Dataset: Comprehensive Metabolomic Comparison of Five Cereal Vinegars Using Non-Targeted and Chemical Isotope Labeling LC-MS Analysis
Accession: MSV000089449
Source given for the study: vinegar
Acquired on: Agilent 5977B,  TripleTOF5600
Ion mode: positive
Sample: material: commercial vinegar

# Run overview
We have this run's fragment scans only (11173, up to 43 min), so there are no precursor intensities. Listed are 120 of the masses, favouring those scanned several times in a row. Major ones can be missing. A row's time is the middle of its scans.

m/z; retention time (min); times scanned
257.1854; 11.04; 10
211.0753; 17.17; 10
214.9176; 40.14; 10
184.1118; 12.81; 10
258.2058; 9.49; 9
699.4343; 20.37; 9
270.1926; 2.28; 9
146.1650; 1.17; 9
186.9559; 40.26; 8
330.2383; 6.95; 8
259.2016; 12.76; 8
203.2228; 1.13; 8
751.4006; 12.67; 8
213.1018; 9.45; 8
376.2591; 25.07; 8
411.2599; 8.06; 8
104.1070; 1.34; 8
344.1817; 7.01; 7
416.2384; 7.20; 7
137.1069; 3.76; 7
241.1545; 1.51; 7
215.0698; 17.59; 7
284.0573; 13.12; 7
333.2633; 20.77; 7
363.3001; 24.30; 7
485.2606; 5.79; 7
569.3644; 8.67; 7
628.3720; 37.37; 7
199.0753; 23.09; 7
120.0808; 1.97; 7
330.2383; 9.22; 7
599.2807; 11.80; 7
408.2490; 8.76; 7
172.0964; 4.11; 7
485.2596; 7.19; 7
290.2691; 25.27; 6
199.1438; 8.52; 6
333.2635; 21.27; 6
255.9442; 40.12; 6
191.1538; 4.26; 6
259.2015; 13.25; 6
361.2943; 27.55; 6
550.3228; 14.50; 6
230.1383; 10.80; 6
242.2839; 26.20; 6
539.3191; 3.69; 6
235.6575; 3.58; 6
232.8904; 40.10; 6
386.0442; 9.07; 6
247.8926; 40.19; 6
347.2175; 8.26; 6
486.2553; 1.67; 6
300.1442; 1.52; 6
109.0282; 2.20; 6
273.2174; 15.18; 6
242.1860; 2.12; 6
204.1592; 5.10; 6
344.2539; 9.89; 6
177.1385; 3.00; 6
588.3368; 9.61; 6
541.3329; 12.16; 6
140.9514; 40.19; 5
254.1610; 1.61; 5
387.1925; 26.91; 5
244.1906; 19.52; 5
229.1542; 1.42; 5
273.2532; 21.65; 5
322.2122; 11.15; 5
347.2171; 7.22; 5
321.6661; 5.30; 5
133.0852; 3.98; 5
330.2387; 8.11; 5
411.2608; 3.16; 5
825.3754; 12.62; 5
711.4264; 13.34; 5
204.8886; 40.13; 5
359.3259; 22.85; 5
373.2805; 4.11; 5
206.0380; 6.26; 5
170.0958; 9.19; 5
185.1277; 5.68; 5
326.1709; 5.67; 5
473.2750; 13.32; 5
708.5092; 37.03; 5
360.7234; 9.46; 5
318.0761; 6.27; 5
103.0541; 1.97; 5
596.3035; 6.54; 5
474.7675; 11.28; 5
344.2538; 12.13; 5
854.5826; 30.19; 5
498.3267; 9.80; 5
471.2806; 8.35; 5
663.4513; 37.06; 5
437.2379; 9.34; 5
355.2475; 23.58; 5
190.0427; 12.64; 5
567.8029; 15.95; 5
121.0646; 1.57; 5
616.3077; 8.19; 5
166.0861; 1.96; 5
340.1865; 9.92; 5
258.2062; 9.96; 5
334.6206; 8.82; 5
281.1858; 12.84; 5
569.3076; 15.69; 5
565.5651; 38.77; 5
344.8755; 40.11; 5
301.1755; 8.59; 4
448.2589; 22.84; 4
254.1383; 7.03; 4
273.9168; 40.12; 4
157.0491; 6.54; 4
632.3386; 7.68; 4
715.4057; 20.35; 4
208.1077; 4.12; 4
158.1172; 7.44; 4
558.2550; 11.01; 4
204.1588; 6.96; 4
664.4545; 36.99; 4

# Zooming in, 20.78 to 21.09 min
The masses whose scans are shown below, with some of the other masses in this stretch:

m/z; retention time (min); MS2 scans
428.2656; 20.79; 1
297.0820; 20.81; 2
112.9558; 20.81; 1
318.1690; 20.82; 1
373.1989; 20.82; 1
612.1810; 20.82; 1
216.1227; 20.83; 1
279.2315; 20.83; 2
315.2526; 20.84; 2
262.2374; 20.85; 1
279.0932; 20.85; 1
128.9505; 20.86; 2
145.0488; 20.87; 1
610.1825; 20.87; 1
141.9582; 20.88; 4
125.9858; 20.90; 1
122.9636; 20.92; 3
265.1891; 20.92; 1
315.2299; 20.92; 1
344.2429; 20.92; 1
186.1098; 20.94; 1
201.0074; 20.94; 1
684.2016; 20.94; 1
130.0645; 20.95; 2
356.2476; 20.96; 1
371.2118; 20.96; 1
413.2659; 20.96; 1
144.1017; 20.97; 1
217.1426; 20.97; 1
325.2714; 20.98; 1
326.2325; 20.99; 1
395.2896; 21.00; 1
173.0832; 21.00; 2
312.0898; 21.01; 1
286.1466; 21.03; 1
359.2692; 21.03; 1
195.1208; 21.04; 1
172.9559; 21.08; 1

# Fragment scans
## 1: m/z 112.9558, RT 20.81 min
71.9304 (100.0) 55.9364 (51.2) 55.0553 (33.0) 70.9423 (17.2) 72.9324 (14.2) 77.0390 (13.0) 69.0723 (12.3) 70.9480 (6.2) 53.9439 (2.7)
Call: Formula: undetermined. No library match.

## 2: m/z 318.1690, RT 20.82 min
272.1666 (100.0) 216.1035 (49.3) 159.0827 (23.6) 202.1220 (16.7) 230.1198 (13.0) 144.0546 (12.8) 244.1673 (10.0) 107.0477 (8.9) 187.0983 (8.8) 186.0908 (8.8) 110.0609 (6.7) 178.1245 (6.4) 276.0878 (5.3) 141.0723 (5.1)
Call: Ion formula C18H24NO4+; adduct and structure open. (p = 1.00). Class: Carboxylic acids and derivatives.
Peak formulas, by exact mass: 110.0609 C6H8NO+; 186.0908 C12H12NO+; 202.1220 C13H16NO+; 216.1035 C13H14NO2+; 272.1666 C17H22NO2+ (CH2O2 lost)

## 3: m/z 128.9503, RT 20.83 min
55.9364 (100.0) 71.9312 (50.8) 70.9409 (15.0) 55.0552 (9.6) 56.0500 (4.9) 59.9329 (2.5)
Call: Reads as inorganic or metal-containing ion. (p = 0.80)

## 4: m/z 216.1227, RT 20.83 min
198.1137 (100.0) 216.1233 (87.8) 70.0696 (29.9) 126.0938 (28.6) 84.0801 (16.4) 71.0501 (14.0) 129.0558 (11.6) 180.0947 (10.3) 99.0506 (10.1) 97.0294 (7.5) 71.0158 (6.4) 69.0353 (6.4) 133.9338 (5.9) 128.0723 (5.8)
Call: Ion formula probably C10H18NO4+. The call may need more than this one scan. (p = 0.83).
Peak formulas, by exact mass: 71.0501 C4H7O+; 84.0801 C5H10N+; 97.0294 C5H5O2+; 129.0558 C6H9O3+ (C4H9NO lost); 198.1137 C10H16NO3+ (H2O lost); 216.1233 C10H18NO4+ (precursor)

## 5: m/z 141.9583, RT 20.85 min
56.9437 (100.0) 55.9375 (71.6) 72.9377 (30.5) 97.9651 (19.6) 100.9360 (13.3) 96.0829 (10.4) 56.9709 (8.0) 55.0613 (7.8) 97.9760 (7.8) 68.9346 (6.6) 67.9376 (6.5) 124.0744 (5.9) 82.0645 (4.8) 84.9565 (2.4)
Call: Reads as inorganic or metal-containing ion. (p = 0.80)

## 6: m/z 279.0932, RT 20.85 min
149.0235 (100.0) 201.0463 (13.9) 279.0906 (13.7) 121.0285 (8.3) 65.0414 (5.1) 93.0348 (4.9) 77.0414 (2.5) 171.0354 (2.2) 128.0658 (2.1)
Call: Ion formula C18H16OP+; adduct and structure open. Much of the strong signal is not assigned to this ion.

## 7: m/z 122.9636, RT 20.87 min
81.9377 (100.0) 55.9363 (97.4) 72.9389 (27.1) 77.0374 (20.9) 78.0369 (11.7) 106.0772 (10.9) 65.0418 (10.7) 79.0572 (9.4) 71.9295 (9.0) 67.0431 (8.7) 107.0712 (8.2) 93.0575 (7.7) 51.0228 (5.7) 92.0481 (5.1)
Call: Reads as inorganic or metal-containing ion. (p = 0.80)

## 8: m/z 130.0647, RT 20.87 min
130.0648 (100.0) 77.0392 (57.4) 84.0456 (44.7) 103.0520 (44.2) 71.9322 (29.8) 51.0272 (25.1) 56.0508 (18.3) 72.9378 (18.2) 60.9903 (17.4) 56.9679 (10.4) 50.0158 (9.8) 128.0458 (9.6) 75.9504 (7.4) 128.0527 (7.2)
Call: Ion formula probably C9H8N+. The call may need more than this one scan. Much of the strong signal is not assigned to this ion.

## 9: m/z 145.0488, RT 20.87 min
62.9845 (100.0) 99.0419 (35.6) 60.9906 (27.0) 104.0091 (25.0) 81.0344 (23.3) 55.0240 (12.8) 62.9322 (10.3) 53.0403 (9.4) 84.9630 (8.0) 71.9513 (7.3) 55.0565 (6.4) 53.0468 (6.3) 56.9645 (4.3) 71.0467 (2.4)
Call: Ion formula C6H9O4+; adduct and structure open.

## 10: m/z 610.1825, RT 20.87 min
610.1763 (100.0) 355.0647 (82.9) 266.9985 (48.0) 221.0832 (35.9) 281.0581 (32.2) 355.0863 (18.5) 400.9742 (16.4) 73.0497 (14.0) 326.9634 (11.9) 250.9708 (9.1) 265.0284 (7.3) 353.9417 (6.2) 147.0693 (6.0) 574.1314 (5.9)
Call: Reads as siloxane background ion. (p = 0.95)

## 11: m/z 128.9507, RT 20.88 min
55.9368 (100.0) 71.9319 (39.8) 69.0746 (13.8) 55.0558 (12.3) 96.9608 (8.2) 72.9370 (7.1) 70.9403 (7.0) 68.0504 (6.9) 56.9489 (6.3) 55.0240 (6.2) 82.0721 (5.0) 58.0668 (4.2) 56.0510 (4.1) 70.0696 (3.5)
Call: Reads as inorganic or metal-containing ion. (p = 0.80)

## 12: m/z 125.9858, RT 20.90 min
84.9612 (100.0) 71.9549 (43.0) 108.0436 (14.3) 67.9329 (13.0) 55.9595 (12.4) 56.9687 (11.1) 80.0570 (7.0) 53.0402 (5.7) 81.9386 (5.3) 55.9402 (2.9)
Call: Reads as inorganic or metal-containing ion. (p = 0.80)

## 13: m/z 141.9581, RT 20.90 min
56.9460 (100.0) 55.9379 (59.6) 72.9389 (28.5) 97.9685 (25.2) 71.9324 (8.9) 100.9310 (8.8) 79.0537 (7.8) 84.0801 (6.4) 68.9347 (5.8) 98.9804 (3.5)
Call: Reads as inorganic or metal-containing ion. (p = 0.80)

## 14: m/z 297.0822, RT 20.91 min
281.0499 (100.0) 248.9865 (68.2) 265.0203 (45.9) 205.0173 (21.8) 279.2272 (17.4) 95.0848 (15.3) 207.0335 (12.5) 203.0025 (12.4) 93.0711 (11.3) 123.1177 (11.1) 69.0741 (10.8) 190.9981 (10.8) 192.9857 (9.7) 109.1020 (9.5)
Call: Reads as siloxane background ion. (p = 0.95)

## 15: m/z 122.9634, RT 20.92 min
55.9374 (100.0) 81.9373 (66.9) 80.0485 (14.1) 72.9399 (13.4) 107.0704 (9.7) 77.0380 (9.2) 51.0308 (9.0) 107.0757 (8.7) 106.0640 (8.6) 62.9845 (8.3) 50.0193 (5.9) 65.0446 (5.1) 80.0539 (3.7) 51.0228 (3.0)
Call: Reads as inorganic or metal-containing ion. (p = 0.80)

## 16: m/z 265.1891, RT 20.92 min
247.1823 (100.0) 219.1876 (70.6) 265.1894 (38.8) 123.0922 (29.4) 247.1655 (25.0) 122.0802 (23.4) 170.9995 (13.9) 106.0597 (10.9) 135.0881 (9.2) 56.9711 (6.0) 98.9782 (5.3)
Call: Formula: undetermined. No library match.

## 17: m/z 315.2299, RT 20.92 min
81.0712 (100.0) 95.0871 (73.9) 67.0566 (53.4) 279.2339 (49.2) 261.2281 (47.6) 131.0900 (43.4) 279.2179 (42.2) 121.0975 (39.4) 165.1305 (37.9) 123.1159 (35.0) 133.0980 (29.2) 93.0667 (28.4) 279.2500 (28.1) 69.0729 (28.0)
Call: Ion formula probably C21H31O2+. The call may need more than this one scan. Much of the strong signal is not assigned to this ion.

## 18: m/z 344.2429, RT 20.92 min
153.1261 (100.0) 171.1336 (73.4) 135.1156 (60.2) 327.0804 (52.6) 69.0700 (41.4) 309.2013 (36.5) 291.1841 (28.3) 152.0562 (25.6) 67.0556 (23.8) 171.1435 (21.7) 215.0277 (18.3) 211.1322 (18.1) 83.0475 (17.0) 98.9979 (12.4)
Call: Fragments with one fitting formula: 69.0700 C5H9+. Formula: undetermined. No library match.

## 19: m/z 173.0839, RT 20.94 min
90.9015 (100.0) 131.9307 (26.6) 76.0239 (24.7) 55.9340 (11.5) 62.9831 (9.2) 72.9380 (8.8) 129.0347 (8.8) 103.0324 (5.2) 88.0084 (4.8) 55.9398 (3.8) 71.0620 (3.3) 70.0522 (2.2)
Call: Ion formula probably C6H13N4S+. The call may need more than this one scan. Much of the strong signal is not assigned to this ion.

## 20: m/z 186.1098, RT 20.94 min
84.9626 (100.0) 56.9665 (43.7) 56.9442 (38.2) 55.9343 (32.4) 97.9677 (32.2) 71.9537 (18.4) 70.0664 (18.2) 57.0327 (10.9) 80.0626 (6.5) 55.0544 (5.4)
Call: Fragments with one fitting formula: 57.0327 C3H5O+. Formula: undetermined. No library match.

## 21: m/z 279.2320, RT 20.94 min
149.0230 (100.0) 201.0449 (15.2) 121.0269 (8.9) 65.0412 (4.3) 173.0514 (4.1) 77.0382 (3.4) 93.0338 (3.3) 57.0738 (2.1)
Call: Ion formula probably C18H31O2+. Another ion of the same compound would help confirm this. Much of the strong signal is not assigned to this ion.

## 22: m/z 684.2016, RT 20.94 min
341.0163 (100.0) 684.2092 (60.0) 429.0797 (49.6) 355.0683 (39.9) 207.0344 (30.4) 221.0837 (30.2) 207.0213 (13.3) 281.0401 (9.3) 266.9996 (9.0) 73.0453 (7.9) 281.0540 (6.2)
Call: Reads as siloxane background ion. (p = 0.95)

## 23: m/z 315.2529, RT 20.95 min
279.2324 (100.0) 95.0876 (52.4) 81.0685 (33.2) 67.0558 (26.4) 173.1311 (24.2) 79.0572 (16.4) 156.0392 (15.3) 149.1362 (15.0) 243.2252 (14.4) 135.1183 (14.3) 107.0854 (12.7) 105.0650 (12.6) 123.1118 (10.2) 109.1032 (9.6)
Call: Ion formula probably C18H35O4+. Another ion of the same compound would help confirm this.

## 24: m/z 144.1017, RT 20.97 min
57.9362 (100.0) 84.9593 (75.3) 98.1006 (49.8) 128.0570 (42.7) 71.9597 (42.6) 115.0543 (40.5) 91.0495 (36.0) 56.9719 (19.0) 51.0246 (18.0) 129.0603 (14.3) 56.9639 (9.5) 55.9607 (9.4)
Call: Ion formula probably C7H14NO2+. Much of the strong signal is not assigned to this ion.

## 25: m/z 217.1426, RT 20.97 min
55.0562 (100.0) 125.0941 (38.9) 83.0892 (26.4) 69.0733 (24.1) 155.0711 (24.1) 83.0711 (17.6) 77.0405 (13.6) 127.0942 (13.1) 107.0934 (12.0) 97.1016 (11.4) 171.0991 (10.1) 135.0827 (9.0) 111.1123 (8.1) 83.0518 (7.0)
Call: C11H21O4+; most likely C11H20O4 as [M+H]+. No structure assigned. Much of the strong signal is not assigned to this ion.

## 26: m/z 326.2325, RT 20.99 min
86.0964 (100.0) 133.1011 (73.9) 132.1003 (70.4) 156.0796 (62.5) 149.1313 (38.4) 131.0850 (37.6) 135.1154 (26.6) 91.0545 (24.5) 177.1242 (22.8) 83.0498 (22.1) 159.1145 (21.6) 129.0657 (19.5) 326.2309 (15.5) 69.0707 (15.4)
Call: Fragments with one fitting formula: 133.1011 C10H13+, 91.0545 C7H7+, 86.0964 C5H12N+, 83.0498 C5H7O+, 69.0707 C5H9+. Commonly read as 91.0545 (benzyl or tropylium), 86.0964 (leucine or isoleucine immonium), though other structures fit. Formula: undetermined. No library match.

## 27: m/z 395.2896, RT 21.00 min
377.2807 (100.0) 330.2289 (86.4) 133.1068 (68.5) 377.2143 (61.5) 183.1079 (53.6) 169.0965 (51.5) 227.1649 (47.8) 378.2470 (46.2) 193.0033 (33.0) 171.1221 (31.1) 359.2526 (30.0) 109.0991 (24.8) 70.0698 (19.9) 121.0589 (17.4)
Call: Neutral losses: H2O to 377.2807. Formula: undetermined. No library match.

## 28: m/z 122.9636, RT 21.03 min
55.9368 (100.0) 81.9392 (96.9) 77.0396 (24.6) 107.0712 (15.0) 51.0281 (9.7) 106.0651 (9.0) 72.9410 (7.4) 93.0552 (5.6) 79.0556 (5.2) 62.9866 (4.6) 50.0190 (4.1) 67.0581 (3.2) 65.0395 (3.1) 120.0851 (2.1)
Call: Reads as inorganic or metal-containing ion. (p = 0.80)

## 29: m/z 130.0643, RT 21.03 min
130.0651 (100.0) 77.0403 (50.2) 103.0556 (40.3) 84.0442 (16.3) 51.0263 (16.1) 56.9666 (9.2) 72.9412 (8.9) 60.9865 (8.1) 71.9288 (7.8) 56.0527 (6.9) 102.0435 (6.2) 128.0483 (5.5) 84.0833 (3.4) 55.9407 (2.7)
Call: Formula: undetermined. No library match.

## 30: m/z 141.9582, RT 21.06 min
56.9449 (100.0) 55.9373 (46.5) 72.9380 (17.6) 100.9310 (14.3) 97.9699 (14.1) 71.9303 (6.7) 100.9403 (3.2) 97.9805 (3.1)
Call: Reads as inorganic or metal-containing ion. (p = 0.80)

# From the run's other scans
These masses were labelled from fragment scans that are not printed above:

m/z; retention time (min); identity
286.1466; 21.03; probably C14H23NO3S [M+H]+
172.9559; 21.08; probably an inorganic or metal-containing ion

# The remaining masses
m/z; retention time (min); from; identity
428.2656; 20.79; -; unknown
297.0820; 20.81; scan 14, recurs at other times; probably a siloxane background ion (perhaps background, or a peak's tail)
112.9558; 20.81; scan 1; unknown
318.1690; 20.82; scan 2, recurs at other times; C18H24NO4+ (perhaps background, or a peak's tail)
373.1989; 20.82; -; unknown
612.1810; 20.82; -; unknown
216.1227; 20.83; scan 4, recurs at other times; tentatively C10H18NO4+ (perhaps background, or a peak's tail)
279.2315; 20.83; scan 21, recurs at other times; tentatively C18H31O2+ (the spectrum may be mixed) (perhaps background, or a peak's tail)
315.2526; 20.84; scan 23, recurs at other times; tentatively C18H35O4+ (perhaps background, or a peak's tail)
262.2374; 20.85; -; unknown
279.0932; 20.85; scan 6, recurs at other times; probably C18H16OP+ (the spectrum may be mixed) (perhaps background, or a peak's tail)
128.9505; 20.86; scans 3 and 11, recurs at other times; probably an inorganic or metal-containing ion (perhaps background, or a peak's tail)
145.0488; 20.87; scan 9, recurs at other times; probably C6H9O4+ (perhaps background, or a peak's tail)
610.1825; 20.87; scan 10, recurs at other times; probably a siloxane background ion (perhaps background, or a peak's tail)
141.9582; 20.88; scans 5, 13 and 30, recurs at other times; probably an inorganic or metal-containing ion (perhaps background, or a peak's tail)
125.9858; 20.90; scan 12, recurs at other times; probably an inorganic or metal-containing ion (perhaps background, or a peak's tail)
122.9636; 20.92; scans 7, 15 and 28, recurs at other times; probably an inorganic or metal-containing ion (perhaps background, or a peak's tail)
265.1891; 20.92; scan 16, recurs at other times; unknown (perhaps background, or a peak's tail)
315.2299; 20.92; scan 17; tentatively C21H31O2+ (the spectrum may be mixed)
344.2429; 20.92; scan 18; unknown
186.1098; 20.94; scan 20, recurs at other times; unknown (perhaps background, or a peak's tail)
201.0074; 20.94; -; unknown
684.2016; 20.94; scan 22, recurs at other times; probably a siloxane background ion (perhaps background, or a peak's tail)
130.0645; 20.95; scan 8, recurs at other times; tentatively C9H8N+ (the spectrum may be mixed) (perhaps background, or a peak's tail)
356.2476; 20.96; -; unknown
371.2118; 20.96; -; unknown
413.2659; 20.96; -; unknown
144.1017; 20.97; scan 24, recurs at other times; tentatively C7H14NO2+ (the spectrum may be mixed) (perhaps background, or a peak's tail)
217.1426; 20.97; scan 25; probably C11H20O4 [M+H]+ (the spectrum may be mixed)
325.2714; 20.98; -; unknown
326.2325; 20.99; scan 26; unknown
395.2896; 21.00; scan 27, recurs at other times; unknown (perhaps background, or a peak's tail)
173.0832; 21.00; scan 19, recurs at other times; tentatively C6H13N4S+ (the spectrum may be mixed) (perhaps background, or a peak's tail)
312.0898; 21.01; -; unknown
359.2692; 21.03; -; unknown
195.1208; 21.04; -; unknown